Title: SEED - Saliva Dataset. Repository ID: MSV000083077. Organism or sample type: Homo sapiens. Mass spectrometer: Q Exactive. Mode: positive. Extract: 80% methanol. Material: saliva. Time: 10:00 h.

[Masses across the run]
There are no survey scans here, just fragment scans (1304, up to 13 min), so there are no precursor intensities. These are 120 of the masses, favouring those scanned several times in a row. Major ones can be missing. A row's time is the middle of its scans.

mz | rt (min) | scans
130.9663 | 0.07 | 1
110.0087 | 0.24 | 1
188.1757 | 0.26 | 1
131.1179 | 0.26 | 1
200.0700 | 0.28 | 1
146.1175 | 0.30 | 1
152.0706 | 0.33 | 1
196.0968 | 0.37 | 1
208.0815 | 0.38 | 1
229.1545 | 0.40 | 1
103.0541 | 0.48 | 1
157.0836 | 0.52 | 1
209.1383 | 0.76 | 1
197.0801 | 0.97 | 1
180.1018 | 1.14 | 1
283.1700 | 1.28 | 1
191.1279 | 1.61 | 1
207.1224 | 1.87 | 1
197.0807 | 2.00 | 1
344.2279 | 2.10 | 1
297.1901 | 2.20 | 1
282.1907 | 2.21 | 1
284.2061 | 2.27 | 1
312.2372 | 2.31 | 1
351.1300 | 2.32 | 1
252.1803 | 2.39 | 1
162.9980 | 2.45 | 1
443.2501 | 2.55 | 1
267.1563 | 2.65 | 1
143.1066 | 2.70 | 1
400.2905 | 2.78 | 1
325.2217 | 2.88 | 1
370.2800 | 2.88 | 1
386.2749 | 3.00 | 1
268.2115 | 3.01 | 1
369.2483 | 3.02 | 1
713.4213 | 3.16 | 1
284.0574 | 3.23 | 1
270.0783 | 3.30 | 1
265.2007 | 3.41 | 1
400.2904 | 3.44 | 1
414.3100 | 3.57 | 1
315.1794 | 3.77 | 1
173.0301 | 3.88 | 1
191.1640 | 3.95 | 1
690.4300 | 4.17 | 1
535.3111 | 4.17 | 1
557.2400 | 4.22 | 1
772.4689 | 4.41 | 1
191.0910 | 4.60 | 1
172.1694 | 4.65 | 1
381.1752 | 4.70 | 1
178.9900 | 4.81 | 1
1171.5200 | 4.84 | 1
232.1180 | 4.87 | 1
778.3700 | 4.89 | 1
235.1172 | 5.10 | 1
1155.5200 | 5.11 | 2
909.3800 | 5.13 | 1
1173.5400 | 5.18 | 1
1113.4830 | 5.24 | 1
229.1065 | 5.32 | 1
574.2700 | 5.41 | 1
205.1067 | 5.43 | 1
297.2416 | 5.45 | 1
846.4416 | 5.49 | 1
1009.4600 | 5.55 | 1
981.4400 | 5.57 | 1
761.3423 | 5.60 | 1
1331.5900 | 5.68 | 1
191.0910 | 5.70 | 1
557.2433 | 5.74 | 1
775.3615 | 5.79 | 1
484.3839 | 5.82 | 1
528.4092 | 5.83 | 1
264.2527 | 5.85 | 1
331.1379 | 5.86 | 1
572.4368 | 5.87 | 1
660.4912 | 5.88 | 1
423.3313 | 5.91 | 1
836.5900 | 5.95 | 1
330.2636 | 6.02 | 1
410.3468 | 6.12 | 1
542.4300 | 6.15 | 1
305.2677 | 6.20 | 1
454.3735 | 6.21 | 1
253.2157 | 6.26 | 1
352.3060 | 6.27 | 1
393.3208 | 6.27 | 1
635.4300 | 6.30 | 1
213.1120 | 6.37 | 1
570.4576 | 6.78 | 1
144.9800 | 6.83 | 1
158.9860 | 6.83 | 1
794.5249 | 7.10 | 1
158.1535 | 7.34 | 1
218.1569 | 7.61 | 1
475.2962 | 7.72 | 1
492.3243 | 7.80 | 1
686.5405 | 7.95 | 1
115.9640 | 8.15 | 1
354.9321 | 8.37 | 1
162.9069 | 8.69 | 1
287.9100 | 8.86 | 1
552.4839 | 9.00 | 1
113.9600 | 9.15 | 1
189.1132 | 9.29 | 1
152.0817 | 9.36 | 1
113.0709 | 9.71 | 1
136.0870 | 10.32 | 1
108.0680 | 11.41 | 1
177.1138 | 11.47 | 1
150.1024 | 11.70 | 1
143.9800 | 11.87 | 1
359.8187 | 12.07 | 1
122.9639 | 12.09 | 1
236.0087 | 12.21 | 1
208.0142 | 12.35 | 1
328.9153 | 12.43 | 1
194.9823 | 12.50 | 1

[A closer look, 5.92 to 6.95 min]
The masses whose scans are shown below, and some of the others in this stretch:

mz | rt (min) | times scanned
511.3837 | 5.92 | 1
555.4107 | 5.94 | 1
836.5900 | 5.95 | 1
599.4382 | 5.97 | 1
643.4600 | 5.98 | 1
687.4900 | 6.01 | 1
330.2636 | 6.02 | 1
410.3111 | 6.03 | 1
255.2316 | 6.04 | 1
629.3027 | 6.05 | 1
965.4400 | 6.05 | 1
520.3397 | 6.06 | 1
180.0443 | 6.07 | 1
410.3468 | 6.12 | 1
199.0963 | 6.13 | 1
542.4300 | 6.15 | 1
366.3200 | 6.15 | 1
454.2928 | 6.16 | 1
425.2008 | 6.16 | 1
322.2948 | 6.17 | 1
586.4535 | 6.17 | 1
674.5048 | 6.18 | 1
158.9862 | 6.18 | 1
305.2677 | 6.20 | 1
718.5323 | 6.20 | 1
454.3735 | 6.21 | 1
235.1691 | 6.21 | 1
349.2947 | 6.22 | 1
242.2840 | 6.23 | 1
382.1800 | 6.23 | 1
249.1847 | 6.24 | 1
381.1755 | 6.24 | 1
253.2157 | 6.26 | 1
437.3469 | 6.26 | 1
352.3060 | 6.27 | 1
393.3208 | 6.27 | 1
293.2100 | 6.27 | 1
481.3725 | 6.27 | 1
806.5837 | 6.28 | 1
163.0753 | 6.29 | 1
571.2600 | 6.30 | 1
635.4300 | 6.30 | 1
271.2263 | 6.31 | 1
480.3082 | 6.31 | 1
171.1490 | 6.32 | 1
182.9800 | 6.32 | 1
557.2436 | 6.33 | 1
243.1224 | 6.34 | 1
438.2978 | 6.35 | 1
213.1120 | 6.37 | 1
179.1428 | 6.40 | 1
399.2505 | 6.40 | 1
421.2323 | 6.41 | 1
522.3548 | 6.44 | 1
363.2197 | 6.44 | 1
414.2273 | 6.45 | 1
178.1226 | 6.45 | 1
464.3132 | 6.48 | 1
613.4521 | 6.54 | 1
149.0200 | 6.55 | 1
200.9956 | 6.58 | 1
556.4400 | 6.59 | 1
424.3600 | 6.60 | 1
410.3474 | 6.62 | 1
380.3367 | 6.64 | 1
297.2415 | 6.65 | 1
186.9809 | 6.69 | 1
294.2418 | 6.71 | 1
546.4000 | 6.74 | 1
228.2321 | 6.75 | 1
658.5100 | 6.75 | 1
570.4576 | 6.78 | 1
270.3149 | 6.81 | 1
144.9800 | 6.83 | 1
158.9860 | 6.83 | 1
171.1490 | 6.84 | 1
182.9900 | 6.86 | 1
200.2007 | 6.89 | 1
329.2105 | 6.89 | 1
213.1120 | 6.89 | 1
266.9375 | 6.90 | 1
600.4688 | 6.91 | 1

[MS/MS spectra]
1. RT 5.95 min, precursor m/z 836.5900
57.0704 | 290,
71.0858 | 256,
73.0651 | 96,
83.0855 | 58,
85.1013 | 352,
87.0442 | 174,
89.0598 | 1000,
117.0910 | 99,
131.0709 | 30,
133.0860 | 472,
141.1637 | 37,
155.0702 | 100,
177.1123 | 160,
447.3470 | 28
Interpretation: Ion C40H86NO16+, likely [M+NH4]+ of C40H82O16; structure open. Likely class: Organooxygen compounds.
Peaks:
177.1123 = C8H17O4+
155.0702 = C8H11O3+
133.0860 = C6H13O3+
117.0910 = C6H13O2+
89.0598 = C4H9O2+
87.0442 = C4H7O2+
85.1013 = C6H13+
83.0855 = C6H11+
73.0651 = C4H9O+
71.0858 = C5H11+
57.0704 = C4H9+
Ranked candidates for C40H82O16 [M+NH4]+:
48% CCCCCCCCCCOCCOCCOCCOCCOCCOCCOCCOCCOCCOCCOCCOCCOCCOCCOCCO
52% something else

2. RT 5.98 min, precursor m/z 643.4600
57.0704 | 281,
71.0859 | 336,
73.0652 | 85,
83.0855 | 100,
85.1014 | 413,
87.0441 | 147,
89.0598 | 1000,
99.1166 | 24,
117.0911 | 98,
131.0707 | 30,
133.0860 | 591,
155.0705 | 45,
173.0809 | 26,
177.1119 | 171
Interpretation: Composition C32H67O12+; not identified further. Likely class: Organooxygen compounds.
Peaks:
177.1119 = C8H17O4+
155.0705 = C8H11O3+
133.0860 = C6H13O3+
117.0911 = C6H13O2+
89.0598 = C4H9O2+
87.0441 = C4H7O2+
85.1014 = C6H13+
83.0855 = C6H11+
73.0652 = C4H9O+
71.0859 = C5H11+
57.0704 = C4H9+

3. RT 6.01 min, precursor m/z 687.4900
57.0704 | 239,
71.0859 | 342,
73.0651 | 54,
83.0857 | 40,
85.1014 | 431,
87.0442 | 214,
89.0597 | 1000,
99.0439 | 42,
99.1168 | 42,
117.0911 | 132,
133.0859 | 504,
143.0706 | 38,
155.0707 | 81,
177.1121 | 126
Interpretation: Ion C34H71O13+, likely [M+H]+ of C34H70O13; structure open. Likely class: Organooxygen compounds.
Peaks:
177.1121 = C8H17O4+
155.0707 = C8H11O3+
133.0859 = C6H13O3+
117.0911 = C6H13O2+
99.1168 = C7H15+
99.0439 = C5H7O2+
89.0597 = C4H9O2+
87.0442 = C4H7O2+
85.1014 = C6H13+
73.0651 = C4H9O+
71.0859 = C5H11+
57.0704 = C4H9+
Ranked candidates for C34H70O13 [M+H]+:
48% CCCCCCCCCCOCCOCCOCCOCCOCCOCCOCCOCCOCCOCCOCCOCCO
52% something else

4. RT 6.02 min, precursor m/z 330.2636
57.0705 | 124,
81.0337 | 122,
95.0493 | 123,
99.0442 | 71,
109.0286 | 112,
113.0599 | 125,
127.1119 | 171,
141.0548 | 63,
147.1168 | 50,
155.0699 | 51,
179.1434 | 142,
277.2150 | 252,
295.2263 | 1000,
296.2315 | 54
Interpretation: Ion C18H36NO4+, likely [M+NH4]+ of C18H32O4; structure open.
Peaks:
295.2263 = C18H31O3+ (H2O + NH3 lost)
179.1434 = C12H19O+
155.0699 = C8H11O3+
147.1168 = C11H15+
141.0548 = C7H9O3+
127.1119 = C8H15O+
113.0599 = C6H9O2+
109.0286 = C6H5O2+
99.0442 = C5H7O2+
95.0493 = C6H7O+
81.0337 = C5H5O+
57.0705 = C4H9+

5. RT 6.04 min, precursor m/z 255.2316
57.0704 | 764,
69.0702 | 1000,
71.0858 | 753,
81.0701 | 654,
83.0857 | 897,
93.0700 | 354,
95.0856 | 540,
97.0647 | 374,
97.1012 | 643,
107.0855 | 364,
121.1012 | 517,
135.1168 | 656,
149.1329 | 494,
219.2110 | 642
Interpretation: Composition C16H31O2+; not identified further. Likely class: Fatty Acyls.
Peaks:
219.2110 = C16H27+ (2 H2O lost)
135.1168 = C10H15+
121.1012 = C9H13+
107.0855 = C8H11+
97.1012 = C7H13+
97.0647 = C6H9O+
95.0856 = C7H11+
93.0700 = C7H9+
83.0857 = C6H11+
81.0701 = C6H9+
71.0858 = C5H11+
69.0702 = C5H9+
57.0704 = C4H9+

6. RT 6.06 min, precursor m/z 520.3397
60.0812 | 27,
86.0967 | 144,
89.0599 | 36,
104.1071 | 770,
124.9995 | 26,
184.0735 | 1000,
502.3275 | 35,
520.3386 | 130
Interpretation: [M+H]+ of LPC 18:2, C26H50NO7P (rule-based lipid annotation).
Peaks:
520.3386 = precursor
184.0735 = C5H15NO4P+
104.1071 = C5H14NO+
86.0967 = C5H12N+

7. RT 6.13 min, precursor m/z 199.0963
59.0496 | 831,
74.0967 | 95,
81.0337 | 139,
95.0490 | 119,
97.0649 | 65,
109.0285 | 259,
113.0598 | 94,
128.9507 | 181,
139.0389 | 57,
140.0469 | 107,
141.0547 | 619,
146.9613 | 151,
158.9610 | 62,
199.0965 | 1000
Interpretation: Composition C10H15O4+; not identified further.
Peaks:
199.0965 = precursor
141.0547 = C7H9O3+ (C3H6O lost)
140.0469 = C7H8O3+•
139.0389 = C7H7O3+ (C3H8O lost)
113.0598 = C6H9O2+ (C4H6O2 lost)
109.0285 = C6H5O2+ (C4H10O2 lost)
97.0649 = C6H9O+
95.0490 = C6H7O+
81.0337 = C5H5O+
59.0496 = C3H7O+

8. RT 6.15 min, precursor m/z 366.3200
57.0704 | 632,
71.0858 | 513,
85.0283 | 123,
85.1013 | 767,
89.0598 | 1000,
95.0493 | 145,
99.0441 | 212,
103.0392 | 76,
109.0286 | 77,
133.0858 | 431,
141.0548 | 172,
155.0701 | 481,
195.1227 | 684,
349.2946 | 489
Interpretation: Tentatively 2-[2-[2-(2-undecoxyethoxy)ethoxy]ethoxy]ethanol, CCCCCCCCCCCOCCOCCOCCOCCO or a related isomer (C19H40O5, [M+NH4]+). Likely class: Organooxygen compounds.
Peaks:
349.2946 = C19H41O5+ (NH3 lost)
195.1227 = C8H19O5+
103.0392 = C4H7O3+
99.0441 = C5H7O2+
95.0493 = C6H7O+
85.1013 = C6H13+
85.0283 = C4H5O2+
71.0858 = C5H11+
57.0704 = C4H9+
Ranked candidates for C19H40O5 [M+NH4]+:
27% 2-[2-[2-(2-undecoxyethoxy)ethoxy]ethoxy]ethanol, CCCCCCCCCCCOCCOCCOCCOCCO
6% 2-[2-[2-[2-(3-methyldecoxy)ethoxy]ethoxy]ethoxy]ethanol, CCCCCCCC(C)CCOCCOCCOCCOCCO
5% 2-[2-[2-[2-(8-methyldecoxy)ethoxy]ethoxy]ethoxy]ethanol, CCC(C)CCCCCCCOCCOCCOCCOCCO
62% something else

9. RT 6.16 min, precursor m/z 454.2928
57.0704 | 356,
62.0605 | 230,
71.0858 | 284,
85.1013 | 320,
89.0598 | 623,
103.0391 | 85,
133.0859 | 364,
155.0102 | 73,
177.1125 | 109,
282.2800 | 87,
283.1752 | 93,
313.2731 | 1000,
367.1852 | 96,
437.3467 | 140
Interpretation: Lipid: LPE 16:0 (C21H44NO7P, [M+H]+).
Peaks:
313.2731 = C19H37O3+
282.2800 = C18H36NO+
177.1125 = C8H17O4+
155.0102 = C3H8O5P+
133.0859 = C6H13O3+
103.0391 = C4H7O3+
89.0598 = C4H9O2+
85.1013 = C6H13+
71.0858 = C5H11+
62.0605 = C2H8NO+
57.0704 = C4H9+

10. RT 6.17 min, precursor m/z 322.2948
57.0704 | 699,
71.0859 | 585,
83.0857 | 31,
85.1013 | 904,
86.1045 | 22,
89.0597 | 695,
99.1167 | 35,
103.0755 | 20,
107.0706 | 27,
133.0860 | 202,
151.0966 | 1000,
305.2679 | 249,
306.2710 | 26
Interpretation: [M+NH4]+ of C17H36O4; probably 2-[2-(2-undecoxyethoxy)ethoxy]ethanol, CCCCCCCCCCCOCCOCCOCCO or a near isomer. Likely class: Organooxygen compounds.
Peaks:
305.2679 = C17H37O4+ (NH3 lost)
151.0966 = C6H15O4+
85.1013 = C6H13+
71.0859 = C5H11+
57.0704 = C4H9+

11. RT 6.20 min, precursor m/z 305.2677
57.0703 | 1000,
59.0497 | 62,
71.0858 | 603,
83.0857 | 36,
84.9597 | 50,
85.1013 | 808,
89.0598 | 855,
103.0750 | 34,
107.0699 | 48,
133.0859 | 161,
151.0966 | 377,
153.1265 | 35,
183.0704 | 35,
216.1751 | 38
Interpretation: Elutes with scan 10, and together they fit one molecule, C17H36O4, as [M+NH4]+ there and [M+H]+ here. That would make the ion C17H37O4+.
Peaks:
151.0966 = C6H15O4+
107.0699 = C4H11O3+
85.1013 = C6H13+
71.0858 = C5H11+
59.0497 = C3H7O+
57.0703 = C4H9+

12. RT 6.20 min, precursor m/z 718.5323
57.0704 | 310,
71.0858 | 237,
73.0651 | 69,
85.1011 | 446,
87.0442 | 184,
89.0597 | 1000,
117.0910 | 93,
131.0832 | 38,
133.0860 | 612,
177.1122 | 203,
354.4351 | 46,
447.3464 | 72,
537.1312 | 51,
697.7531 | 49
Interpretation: Ion C35H76NO13+, likely [M+NH4]+ of C35H72O13; structure open. Likely class: Organooxygen compounds.
Peaks:
177.1122 = C8H17O4+
133.0860 = C6H13O3+
117.0910 = C6H13O2+
89.0597 = C4H9O2+
87.0442 = C4H7O2+
85.1011 = C6H13+
73.0651 = C4H9O+
71.0858 = C5H11+
57.0704 = C4H9+
Ranked candidates for C35H72O13 [M+NH4]+:
48% CCCCCCCCCCCOCCOCCOCCOCCOCCOCCOCCOCCOCCOCCOCCOCCO
52% something else

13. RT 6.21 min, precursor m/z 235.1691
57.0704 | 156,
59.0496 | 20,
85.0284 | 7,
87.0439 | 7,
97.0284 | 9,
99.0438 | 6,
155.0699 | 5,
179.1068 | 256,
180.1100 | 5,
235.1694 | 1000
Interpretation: Composition C15H23O2+; not identified further.
Peaks:
235.1694 = precursor
179.1068 = C11H15O2+ (C4H8 lost)
59.0496 = C3H7O+
57.0704 = C4H9+

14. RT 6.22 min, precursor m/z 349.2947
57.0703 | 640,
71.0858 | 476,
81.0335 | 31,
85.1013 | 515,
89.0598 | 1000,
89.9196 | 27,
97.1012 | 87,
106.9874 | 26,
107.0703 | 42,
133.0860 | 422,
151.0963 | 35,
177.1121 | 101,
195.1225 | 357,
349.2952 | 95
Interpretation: Appears at about the same time as scan 8, and the two masses fit one molecule, C19H40O5, as [M+NH4]+ there and [M+H]+ here. The ion is then C19H41O5+.
Peaks:
349.2952 = precursor
195.1225 = C8H19O5+
107.0703 = C4H11O3+
97.1012 = C7H13+
85.1013 = C6H13+
71.0858 = C5H11+
57.0703 = C4H9+

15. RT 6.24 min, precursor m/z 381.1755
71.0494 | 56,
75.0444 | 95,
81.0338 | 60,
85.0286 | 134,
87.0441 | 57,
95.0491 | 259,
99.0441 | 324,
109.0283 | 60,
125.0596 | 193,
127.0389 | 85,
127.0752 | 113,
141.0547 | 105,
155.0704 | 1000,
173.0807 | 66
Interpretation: Composition C16H29O10+; not identified further.
Peaks:
173.0807 = C8H13O4+
155.0704 = C8H11O3+
141.0547 = C7H9O3+
127.0752 = C7H11O2+
127.0389 = C6H7O3+
125.0596 = C7H9O2+
109.0283 = C6H5O2+
99.0441 = C5H7O2+
95.0491 = C6H7O+
87.0441 = C4H7O2+
85.0286 = C4H5O2+
81.0338 = C5H5O+
75.0444 = C3H7O2+
71.0494 = C4H7O+

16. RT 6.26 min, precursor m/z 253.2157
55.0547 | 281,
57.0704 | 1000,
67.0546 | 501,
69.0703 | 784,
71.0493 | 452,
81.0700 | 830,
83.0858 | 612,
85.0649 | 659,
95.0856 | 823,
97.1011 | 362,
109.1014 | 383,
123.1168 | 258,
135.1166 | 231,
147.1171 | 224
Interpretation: Composition C16H29O2+; not identified further. Likely class: Fatty Acyls.
Peaks:
135.1166 = C10H15+
123.1168 = C9H15+
109.1014 = C8H13+
97.1011 = C7H13+
95.0856 = C7H11+
85.0649 = C5H9O+
83.0858 = C6H11+
81.0700 = C6H9+
71.0493 = C4H7O+
69.0703 = C5H9+
67.0546 = C5H7+
57.0704 = C4H9+
55.0547 = C4H7+

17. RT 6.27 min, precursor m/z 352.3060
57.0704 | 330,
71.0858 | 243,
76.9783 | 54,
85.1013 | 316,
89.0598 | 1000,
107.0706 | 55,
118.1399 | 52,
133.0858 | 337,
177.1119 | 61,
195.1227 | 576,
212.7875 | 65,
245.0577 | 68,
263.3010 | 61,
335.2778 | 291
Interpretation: Ion C18H42NO5+, likely [M+NH4]+ of C18H38O5; structure open. Likely class: Organooxygen compounds.
Peaks:
335.2778 = C18H39O5+ (NH3 lost)
195.1227 = C8H19O5+
107.0706 = C4H11O3+
85.1013 = C6H13+
71.0858 = C5H11+
57.0704 = C4H9+
Ranked candidates for C18H38O5 [M+NH4]+:
37% 2-[2-[2-(2-decoxyethoxy)ethoxy]ethoxy]ethanol, CCCCCCCCCCOCCOCCOCCOCCO
5% 2-[2-[2-[2-(8-methylnonoxy)ethoxy]ethoxy]ethoxy]ethanol, CC(C)CCCCCCCOCCOCCOCCOCCO
58% something else

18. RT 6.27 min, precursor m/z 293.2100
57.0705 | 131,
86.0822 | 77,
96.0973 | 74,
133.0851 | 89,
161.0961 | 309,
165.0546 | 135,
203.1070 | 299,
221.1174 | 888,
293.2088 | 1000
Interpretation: Ranked ion formulas (unconfirmed): C18H29O3+, score 0.27. Small ions: 57.0705 C4H9+.

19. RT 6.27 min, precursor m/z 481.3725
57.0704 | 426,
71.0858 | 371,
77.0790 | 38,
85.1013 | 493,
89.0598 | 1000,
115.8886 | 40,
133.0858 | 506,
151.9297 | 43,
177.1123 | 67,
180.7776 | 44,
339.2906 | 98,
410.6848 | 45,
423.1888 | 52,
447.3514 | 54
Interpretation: Ion C25H53O8+, likely [M+H]+ of C25H52O8; structure open. Likely class: Organooxygen compounds.
Peaks:
177.1123 = C8H17O4+
133.0858 = C6H13O3+
89.0598 = C4H9O2+
85.1013 = C6H13+
71.0858 = C5H11+
57.0704 = C4H9+

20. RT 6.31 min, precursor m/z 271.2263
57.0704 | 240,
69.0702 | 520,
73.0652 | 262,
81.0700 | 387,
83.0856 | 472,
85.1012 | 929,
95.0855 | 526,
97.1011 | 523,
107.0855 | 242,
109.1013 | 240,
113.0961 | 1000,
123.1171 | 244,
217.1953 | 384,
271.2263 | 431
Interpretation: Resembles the [M+H-H2O]+ spectrum of 9,10-Dihydroxystearic acid (CCCCCCCCC(O)C(O)CCCCCCCC(=O)O, m/z 299.2581); the precursor differs by -C2H4. Ion formula C16H31O3+. Treat the relationship as a lead only.
Peaks:
271.2263 = precursor
217.1953 = C16H25+ (3 H2O lost)
123.1171 = C9H15+
113.0961 = C7H13O+
109.1013 = C8H13+
97.1011 = C7H13+
95.0855 = C7H11+
85.1012 = C6H13+
83.0856 = C6H11+
81.0700 = C6H9+
69.0702 = C5H9+
57.0704 = C4H9+

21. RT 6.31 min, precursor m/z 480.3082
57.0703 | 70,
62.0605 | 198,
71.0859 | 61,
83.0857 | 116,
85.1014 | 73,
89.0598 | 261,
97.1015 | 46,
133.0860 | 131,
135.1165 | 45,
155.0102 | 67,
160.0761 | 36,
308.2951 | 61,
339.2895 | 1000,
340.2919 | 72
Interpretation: LPE 18:1, C23H46NO7P, [M+H]+; lysophosphatidylethanolamine by its class-specific fragments. Double-bond position and branching are not determined.
Peaks:
339.2895 = C21H39O3+
308.2951 = C20H38NO+
155.0102 = C3H8O5P+
135.1165 = C10H15+
133.0860 = C6H13O3+
97.1015 = C7H13+
89.0598 = C4H9O2+
85.1014 = C6H13+
83.0857 = C6H11+
71.0859 = C5H11+
62.0605 = C2H8NO+
57.0703 = C4H9+

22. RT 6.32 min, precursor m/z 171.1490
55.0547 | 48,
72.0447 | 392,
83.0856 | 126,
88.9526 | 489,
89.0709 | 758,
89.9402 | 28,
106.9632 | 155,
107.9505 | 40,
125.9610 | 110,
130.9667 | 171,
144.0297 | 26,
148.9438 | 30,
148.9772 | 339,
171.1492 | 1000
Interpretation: Composition C9H19N2O+; not identified further.
Peaks:
171.1492 = precursor
89.0709 = C3H9N2O+ (C6H10 lost)
83.0856 = C6H11+ (C3H8N2O lost)
72.0447 = C3H6NO+ (C6H13N lost)
55.0547 = C4H7+
Ranked candidates for C9H18N2O [M+H]+:
37% 3-Cyclohexyl-1,1-dimethylurea, CN(C)C(=O)NC1CCCCC1
63% something else

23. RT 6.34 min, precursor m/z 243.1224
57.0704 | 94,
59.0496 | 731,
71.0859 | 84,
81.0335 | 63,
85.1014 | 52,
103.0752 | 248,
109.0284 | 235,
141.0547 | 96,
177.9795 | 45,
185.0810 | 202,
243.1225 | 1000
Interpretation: Composition C12H19O5+; not identified further.
Peaks:
243.1225 = precursor
185.0810 = C9H13O4+ (C3H6O lost)
141.0547 = C7H9O3+
109.0284 = C6H5O2+
103.0752 = C5H11O2+
85.1014 = C6H13+
81.0335 = C5H5O+
71.0859 = C5H11+
59.0496 = C3H7O+
57.0704 = C4H9+

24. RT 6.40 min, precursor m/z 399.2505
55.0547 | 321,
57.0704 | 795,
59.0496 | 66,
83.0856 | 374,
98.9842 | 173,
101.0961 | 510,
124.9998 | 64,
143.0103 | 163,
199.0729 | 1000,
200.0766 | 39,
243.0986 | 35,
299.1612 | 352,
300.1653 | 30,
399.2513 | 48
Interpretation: Best structure, with high confidence: Tri(butoxyethyl)phosphate, CCCCOCCOP(=O)(OCCOCCCC)OCCOCCCC (C18H39O7P, [M+H]+). Likely class: Organic phosphoric acids and derivatives.
Peaks:
399.2513 = precursor
299.1612 = C12H28O6P+ from *OP(=O)(OCCOCCCC)OCCOCCCC
199.0729 = C6H16O5P+
143.0103 = C2H8O5P+
124.9998 = C2H6O4P+
101.0961 = C6H13O+ from *CCOCCCC
98.9842 = H4O4P+
83.0856 = C6H11+
59.0496 = C3H7O+
57.0704 = C4H9+ from *CCCC
55.0547 = C4H7+
Ranked candidates for C18H39O7P [M+H]+:
97% Tri(butoxyethyl)phosphate, CCCCOCCOP(=O)(OCCOCCCC)OCCOCCCC
3% something else

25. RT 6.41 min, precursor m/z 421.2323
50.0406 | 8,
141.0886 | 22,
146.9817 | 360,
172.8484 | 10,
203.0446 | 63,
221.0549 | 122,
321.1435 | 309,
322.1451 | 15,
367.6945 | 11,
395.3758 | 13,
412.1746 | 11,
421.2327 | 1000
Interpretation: Comes out with scan 24, and the two masses fit one molecule, C18H39O7P, as [M+H]+ there and [M+Na]+ here. So this ion is probably C18H39NaO7P+.
Peaks:
421.2327 = precursor
321.1435 = C12H27NaO6P+
221.0549 = C6H15NaO5P+
203.0446 = C6H13NaO4P+
146.9817 = C2H5NaO4P+
141.0886 = C6H14NaO2+
Ranked candidates for C18H39O7P [M+Na]+:
17% Tri(butoxyethyl)phosphate, CCCCOCCOP(=O)(OCCOCCCC)OCCOCCCC
83% something else

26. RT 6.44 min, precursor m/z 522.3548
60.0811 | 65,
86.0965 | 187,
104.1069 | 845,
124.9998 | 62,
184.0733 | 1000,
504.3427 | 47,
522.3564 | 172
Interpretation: Level 3: LPC 18:1 | C26H52NO7P | [M+H]+.
Peaks:
522.3564 = precursor
504.3427 = C26H51NO6P+ (H2O lost)
184.0733 = C5H15NO4P+
124.9998 = C2H6O4P+
104.1069 = C5H14NO+
86.0965 = C5H12N+
60.0811 = C3H10N+

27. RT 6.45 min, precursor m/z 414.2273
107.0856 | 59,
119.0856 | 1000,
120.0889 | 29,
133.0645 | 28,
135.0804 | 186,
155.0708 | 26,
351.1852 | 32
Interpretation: Ion C24H32NO5+, likely [M+NH4]+ of C24H28O5; structure open.
Peaks:
135.0804 = C9H11O+
119.0856 = C9H11+
107.0856 = C8H11+

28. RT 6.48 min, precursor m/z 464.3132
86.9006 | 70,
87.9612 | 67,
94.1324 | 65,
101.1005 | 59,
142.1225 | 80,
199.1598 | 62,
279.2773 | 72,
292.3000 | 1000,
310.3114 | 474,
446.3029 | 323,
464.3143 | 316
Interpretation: Lipid LPE O-18:2 (C23H46NO6P, [M+H]+); chains and positions are not fixed.
Peaks:
464.3143 = precursor
446.3029 = C23H45NO5P+ (H2O lost)
310.3114 = C20H40NO+
292.3000 = C20H38N+
142.1225 = C8H16NO+

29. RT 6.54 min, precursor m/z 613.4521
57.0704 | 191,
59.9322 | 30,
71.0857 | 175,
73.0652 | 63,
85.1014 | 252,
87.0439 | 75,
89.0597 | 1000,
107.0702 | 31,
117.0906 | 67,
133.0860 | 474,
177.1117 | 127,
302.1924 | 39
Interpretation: Composition C31H65O11+; not identified further. Likely class: Organooxygen compounds.
Peaks:
177.1117 = C8H17O4+
133.0860 = C6H13O3+
117.0906 = C6H13O2+
89.0597 = C4H9O2+
87.0439 = C4H7O2+
85.1014 = C6H13+
73.0652 = C4H9O+
71.0857 = C5H11+
57.0704 = C4H9+

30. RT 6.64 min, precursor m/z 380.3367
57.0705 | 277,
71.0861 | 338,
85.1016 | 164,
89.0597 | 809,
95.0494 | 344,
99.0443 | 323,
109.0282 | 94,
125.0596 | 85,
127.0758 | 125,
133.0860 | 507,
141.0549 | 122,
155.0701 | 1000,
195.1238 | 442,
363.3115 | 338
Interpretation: Ion formula probably C20H46NO5+. Likely class: Organooxygen compounds.
Peaks:
363.3115 = C20H43O5+ (NH3 lost)
127.0758 = C7H11O2+
125.0596 = C7H9O2+
99.0443 = C5H7O2+
95.0494 = C6H7O+
85.1016 = C6H13+
71.0861 = C5H11+
57.0705 = C4H9+

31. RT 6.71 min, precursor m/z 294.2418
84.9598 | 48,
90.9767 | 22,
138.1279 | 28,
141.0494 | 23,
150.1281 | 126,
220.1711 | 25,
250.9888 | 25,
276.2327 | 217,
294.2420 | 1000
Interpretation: Ion C18H32NO2+, likely [M+H]+ of C18H31NO2; structure open.
Peaks:
294.2420 = precursor
276.2327 = C18H30NO+ (H2O lost)
150.1281 = C10H16N+
138.1279 = C9H16N+
Ranked candidates for C18H31NO2 [M+H]+:
21% CC(=CCC(C)C=C1CN2CCCC2C(C)(O)C1)C(C)O
3% 17-cyanoheptadec-9-enoic acid, N#CCCCCCCCC=CCCCCCCCC(=O)O
76% something else

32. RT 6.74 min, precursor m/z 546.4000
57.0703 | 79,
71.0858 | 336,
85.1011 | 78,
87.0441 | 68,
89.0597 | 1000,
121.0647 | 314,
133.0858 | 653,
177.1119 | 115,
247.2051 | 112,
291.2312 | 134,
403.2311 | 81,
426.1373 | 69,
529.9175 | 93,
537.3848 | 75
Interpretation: Ion C29H56NO8+, likely [M+NH4]+ of C29H52O8; structure open. Likely class: Phenol ethers.
Peaks:
403.2311 = C20H35O8+
291.2312 = C19H31O2+
247.2051 = C17H27O+
121.0647 = C8H9O+
87.0441 = C4H7O2+
85.1011 = C6H13+
71.0858 = C5H11+
57.0703 = C4H9+
Ranked candidates for C29H52O8 [M+NH4]+:
49% CCCCCCCCCc1ccc(OCCOCCOCCOCCOCCOCCOCCO)cc1
6% CCCCCCC(C)(C)c1ccc(OCCOCCOCCOCCOCCOCCOCCO)cc1
5% CCC(C)CCC(CC)c1ccc(OCCOCCOCCOCCOCCOCCOCCO)cc1
3% CC(C)CCCCCCc1ccc(OCCOCCOCCOCCOCCOCCOCCO)cc1
37% something else

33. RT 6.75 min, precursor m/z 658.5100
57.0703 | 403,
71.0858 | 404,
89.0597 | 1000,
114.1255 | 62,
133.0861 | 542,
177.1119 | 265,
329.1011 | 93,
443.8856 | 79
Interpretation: Tentatively C13-Alcohol-10-ethoxylate, CCCCCCCCCCCCCOCCOCCOCCOCCOCCOCCOCCOCCOCCOCCO or a related isomer (C33H68O11, [M+NH4]+). Likely class: Organooxygen compounds.
Peaks:
177.1119 = C8H17O4+
133.0861 = C6H13O3+
89.0597 = C4H9O2+
71.0858 = C5H11+
57.0703 = C4H9+
Ranked candidates for C33H68O11 [M+NH4]+:
38% C13-Alcohol-10-ethoxylate, CCCCCCCCCCCCCOCCOCCOCCOCCOCCOCCOCCOCCOCCOCCO
4% CC(C)CCCCCCCCCCOCCOCCOCCOCCOCCOCCOCCOCCOCCOCCO
58% something else

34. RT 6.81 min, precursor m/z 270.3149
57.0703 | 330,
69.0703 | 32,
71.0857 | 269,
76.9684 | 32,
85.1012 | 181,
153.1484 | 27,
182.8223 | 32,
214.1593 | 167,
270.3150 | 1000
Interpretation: Composition C18H40N+; not identified further. Likely class: Organonitrogen compounds.
Peaks:
270.3150 = precursor
85.1012 = C6H13+
71.0857 = C5H11+
69.0703 = C5H9+
57.0703 = C4H9+

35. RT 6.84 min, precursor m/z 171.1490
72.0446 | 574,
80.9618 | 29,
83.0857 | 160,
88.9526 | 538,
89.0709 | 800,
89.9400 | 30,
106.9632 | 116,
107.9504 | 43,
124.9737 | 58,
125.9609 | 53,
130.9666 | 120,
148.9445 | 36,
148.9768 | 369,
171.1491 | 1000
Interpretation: Composition C9H19N2O+; not identified further.
Peaks:
171.1491 = precursor
89.0709 = C3H9N2O+ (C6H10 lost)
83.0857 = C6H11+ (C3H8N2O lost)
72.0446 = C3H6NO+ (C6H13N lost)
Ranked candidates for C9H18N2O [M+H]+:
37% 3-Cyclohexyl-1,1-dimethylurea, CN(C)C(=O)NC1CCCCC1
63% something else

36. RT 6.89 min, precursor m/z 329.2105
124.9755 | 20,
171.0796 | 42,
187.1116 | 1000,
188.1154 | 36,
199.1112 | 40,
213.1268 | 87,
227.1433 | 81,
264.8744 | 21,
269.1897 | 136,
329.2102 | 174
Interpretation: Ion C21H29O3+, likely [M+H]+ of C21H28O3; structure open. Likely class: Prenol lipids.
Peaks:
329.2102 = precursor
269.1897 = C19H25O+ (C2H4O2 lost)
227.1433 = C16H19O+
213.1268 = C15H17O+
199.1112 = C14H15O+
187.1116 = C13H15O+
171.0796 = C12H11O+
Ranked candidates for C21H28O3 [M+H]+:
49% methyl 7-oxodehydroabietate, COC(=O)C1(C)CCCC2(C)c3ccc(C(C)C)cc3C(=O)CC12
14% COC(=O)C1(C)CCCC2(C)c3cc(O)c(C(C)C)cc3C=CC12
6% C=C(C)c1cc(O)cc2c1CCC1C(C)(C(=O)OC)CCCC21C
31% something else

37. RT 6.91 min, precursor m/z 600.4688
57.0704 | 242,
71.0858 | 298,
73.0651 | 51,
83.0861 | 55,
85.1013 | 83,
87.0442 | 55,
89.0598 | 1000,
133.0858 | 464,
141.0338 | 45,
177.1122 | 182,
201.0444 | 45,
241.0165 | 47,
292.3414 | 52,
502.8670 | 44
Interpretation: Polidocanol, C30H62O10, [M+NH4]+, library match (level 2). SMILES O(CCO)CCOCCOCCOCCOCCOCCOCCOCCOCCCCCCCCCCCC Chain, branch and double-bond positions are not determined. Class: Organooxygen compounds.
Peaks:
177.1122 = C8H17O4+
133.0858 = C6H13O3+
89.0598 = C4H9O2+
85.1013 = C6H13+
73.0651 = C4H9O+
71.0858 = C5H11+
57.0704 = C4H9+

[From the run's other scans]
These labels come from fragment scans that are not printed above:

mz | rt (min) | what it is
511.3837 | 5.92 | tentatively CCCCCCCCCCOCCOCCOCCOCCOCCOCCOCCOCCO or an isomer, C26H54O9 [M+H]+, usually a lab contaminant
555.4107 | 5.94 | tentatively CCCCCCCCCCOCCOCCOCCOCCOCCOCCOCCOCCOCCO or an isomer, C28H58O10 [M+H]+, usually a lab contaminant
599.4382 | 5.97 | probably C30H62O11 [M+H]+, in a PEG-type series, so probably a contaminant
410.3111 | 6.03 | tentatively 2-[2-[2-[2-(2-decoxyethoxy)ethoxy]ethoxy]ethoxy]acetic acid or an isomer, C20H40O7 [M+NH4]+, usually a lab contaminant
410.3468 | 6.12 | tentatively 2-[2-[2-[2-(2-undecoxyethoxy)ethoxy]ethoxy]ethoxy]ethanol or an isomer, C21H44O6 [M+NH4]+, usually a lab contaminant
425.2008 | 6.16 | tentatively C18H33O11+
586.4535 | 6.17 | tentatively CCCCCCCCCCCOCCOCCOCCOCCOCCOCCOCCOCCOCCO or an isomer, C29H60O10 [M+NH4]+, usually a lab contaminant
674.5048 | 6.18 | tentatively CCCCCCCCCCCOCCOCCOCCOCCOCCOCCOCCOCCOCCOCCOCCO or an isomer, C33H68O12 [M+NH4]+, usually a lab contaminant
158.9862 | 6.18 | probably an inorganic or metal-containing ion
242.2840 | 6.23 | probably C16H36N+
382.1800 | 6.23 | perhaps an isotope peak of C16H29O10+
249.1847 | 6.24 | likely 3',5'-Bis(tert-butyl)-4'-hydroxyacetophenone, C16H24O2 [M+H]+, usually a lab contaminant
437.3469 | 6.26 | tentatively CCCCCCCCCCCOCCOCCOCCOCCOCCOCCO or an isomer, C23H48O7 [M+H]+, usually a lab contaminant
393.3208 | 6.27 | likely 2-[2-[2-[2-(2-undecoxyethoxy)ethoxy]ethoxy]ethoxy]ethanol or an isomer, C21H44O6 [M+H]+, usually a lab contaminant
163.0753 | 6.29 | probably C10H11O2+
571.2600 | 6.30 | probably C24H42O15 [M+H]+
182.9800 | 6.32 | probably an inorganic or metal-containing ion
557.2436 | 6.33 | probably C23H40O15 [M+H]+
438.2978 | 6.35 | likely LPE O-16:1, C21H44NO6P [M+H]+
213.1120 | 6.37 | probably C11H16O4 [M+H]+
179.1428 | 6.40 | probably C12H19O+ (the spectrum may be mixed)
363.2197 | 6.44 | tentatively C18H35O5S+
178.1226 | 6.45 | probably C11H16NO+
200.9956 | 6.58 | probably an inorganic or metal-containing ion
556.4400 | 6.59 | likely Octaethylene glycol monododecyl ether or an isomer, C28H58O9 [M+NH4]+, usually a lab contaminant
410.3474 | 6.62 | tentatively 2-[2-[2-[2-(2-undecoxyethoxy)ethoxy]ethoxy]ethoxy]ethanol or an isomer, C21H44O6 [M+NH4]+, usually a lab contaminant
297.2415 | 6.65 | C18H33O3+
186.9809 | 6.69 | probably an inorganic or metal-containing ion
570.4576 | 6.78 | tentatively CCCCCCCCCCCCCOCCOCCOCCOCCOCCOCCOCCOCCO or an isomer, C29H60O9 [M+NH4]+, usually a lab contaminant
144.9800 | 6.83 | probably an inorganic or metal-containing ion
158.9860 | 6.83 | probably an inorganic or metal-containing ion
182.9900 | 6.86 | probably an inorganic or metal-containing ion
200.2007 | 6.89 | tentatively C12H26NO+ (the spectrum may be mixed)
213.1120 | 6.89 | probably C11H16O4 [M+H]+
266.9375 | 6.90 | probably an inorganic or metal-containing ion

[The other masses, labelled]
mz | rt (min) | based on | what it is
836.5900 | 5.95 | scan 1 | probably C40H82O16 [M+NH4]+
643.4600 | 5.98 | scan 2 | C32H67O12+
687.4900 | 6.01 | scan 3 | probably C34H70O13 [M+H]+
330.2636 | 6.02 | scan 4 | probably C18H32O4 [M+NH4]+
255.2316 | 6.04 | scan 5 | C16H31O2+
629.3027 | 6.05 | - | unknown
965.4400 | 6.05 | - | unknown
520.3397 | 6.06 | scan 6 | LPC 18:2, C26H50NO7P [M+H]+
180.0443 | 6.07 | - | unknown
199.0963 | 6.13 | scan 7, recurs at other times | C10H15O4+ (perhaps background, or a peak's tail)
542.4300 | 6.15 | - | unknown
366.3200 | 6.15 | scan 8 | tentatively 2-[2-[2-(2-undecoxyethoxy)ethoxy]ethoxy]ethanol or an isomer, C19H40O5 [M+NH4]+, usually a lab contaminant
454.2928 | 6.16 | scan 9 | LPE 16:0, C21H44NO7P [M+H]+
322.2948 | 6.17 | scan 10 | likely 2-[2-(2-undecoxyethoxy)ethoxy]ethanol or an isomer, C17H36O4 [M+NH4]+, usually a lab contaminant
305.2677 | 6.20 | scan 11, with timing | probably [M+H]+ of the molecule that gives 322.2948 (likely 2-[2-(2-undecoxyethoxy)ethoxy]ethanol or an isomer), usually a lab contaminant
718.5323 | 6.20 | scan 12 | probably C35H72O13 [M+NH4]+
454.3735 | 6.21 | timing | probably [M+NH4]+ of the molecule that gives 437.3469 (tentatively CCCCCCCCCCCOCCOCCOCCOCCOCCOCCO or an isomer), usually a lab contaminant
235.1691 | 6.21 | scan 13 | C15H23O2+
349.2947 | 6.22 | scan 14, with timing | probably [M+H]+ of the molecule that gives 366.3200 (C19H40O5), usually a lab contaminant
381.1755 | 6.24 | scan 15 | C16H29O10+
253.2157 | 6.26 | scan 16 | C16H29O2+
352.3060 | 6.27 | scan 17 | probably C18H38O5 [M+NH4]+, in a PEG-type series, so probably a contaminant
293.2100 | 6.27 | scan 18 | unknown
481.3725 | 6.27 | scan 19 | probably C25H52O8 [M+H]+, in a PEG-type series, so probably a contaminant
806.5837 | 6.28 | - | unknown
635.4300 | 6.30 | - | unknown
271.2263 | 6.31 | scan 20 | C16H31O3+
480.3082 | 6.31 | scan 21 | LPE 18:1, C23H46NO7P [M+H]+
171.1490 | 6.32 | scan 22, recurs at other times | C9H19N2O+ (perhaps background, or a peak's tail)
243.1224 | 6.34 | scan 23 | C12H19O5+
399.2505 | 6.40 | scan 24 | Tri(butoxyethyl)phosphate, C18H39O7P [M+H]+, usually a lab contaminant
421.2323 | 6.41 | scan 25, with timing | probably [M+Na]+ of the molecule that gives 399.2505 (Tri(butoxyethyl)phosphate), usually a lab contaminant
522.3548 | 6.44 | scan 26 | LPC 18:1, C26H52NO7P [M+H]+
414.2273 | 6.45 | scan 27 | probably C24H28O5 [M+NH4]+
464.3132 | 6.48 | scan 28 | LPE O-18:2, C23H46NO6P [M+H]+
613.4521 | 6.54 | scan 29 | C31H65O11+
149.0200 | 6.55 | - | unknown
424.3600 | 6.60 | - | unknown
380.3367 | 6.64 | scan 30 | tentatively C20H46NO5+
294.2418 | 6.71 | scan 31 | probably C18H31NO2 [M+H]+
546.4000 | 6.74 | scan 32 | probably C29H52O8 [M+NH4]+
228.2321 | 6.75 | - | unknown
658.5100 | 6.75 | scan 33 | tentatively C13-Alcohol-10-ethoxylate or an isomer, C33H68O11 [M+NH4]+, usually a lab contaminant
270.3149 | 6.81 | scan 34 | C18H40N+
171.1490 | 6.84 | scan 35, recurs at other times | C9H19N2O+ (perhaps background, or a peak's tail)
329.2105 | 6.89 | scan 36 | probably C21H28O3 [M+H]+
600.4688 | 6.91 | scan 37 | putatively Polidocanol or an isomer, C30H62O10 [M+NH4]+, usually a lab contaminant

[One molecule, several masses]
- At 6.15 min, 2 masses probably come from one molecule, tentatively 2-[2-[2-(2-undecoxyethoxy)ethoxy]ethoxy]ethanol or an isomer (C19H40O5), usually a lab contaminant: 366.3200 [M+NH4]+ and 349.2947 [M+H]+.
- At 6.17 min, 2 masses probably come from one molecule, likely 2-[2-(2-undecoxyethoxy)ethoxy]ethanol or an isomer (C17H36O4), usually a lab contaminant: 322.2948 [M+NH4]+ and 305.2677 [M+H]+.
- At 6.26 min, 2 masses probably come from one molecule, tentatively CCCCCCCCCCCOCCOCCOCCOCCOCCOCCO or an isomer (C23H48O7), usually a lab contaminant: 437.3469 [M+H]+ and 454.3735 [M+NH4]+.
- At 6.40 min, 2 masses probably come from one molecule, Tri(butoxyethyl)phosphate (C18H39O7P), usually a lab contaminant: 399.2505 [M+H]+ and 421.2323 [M+Na]+.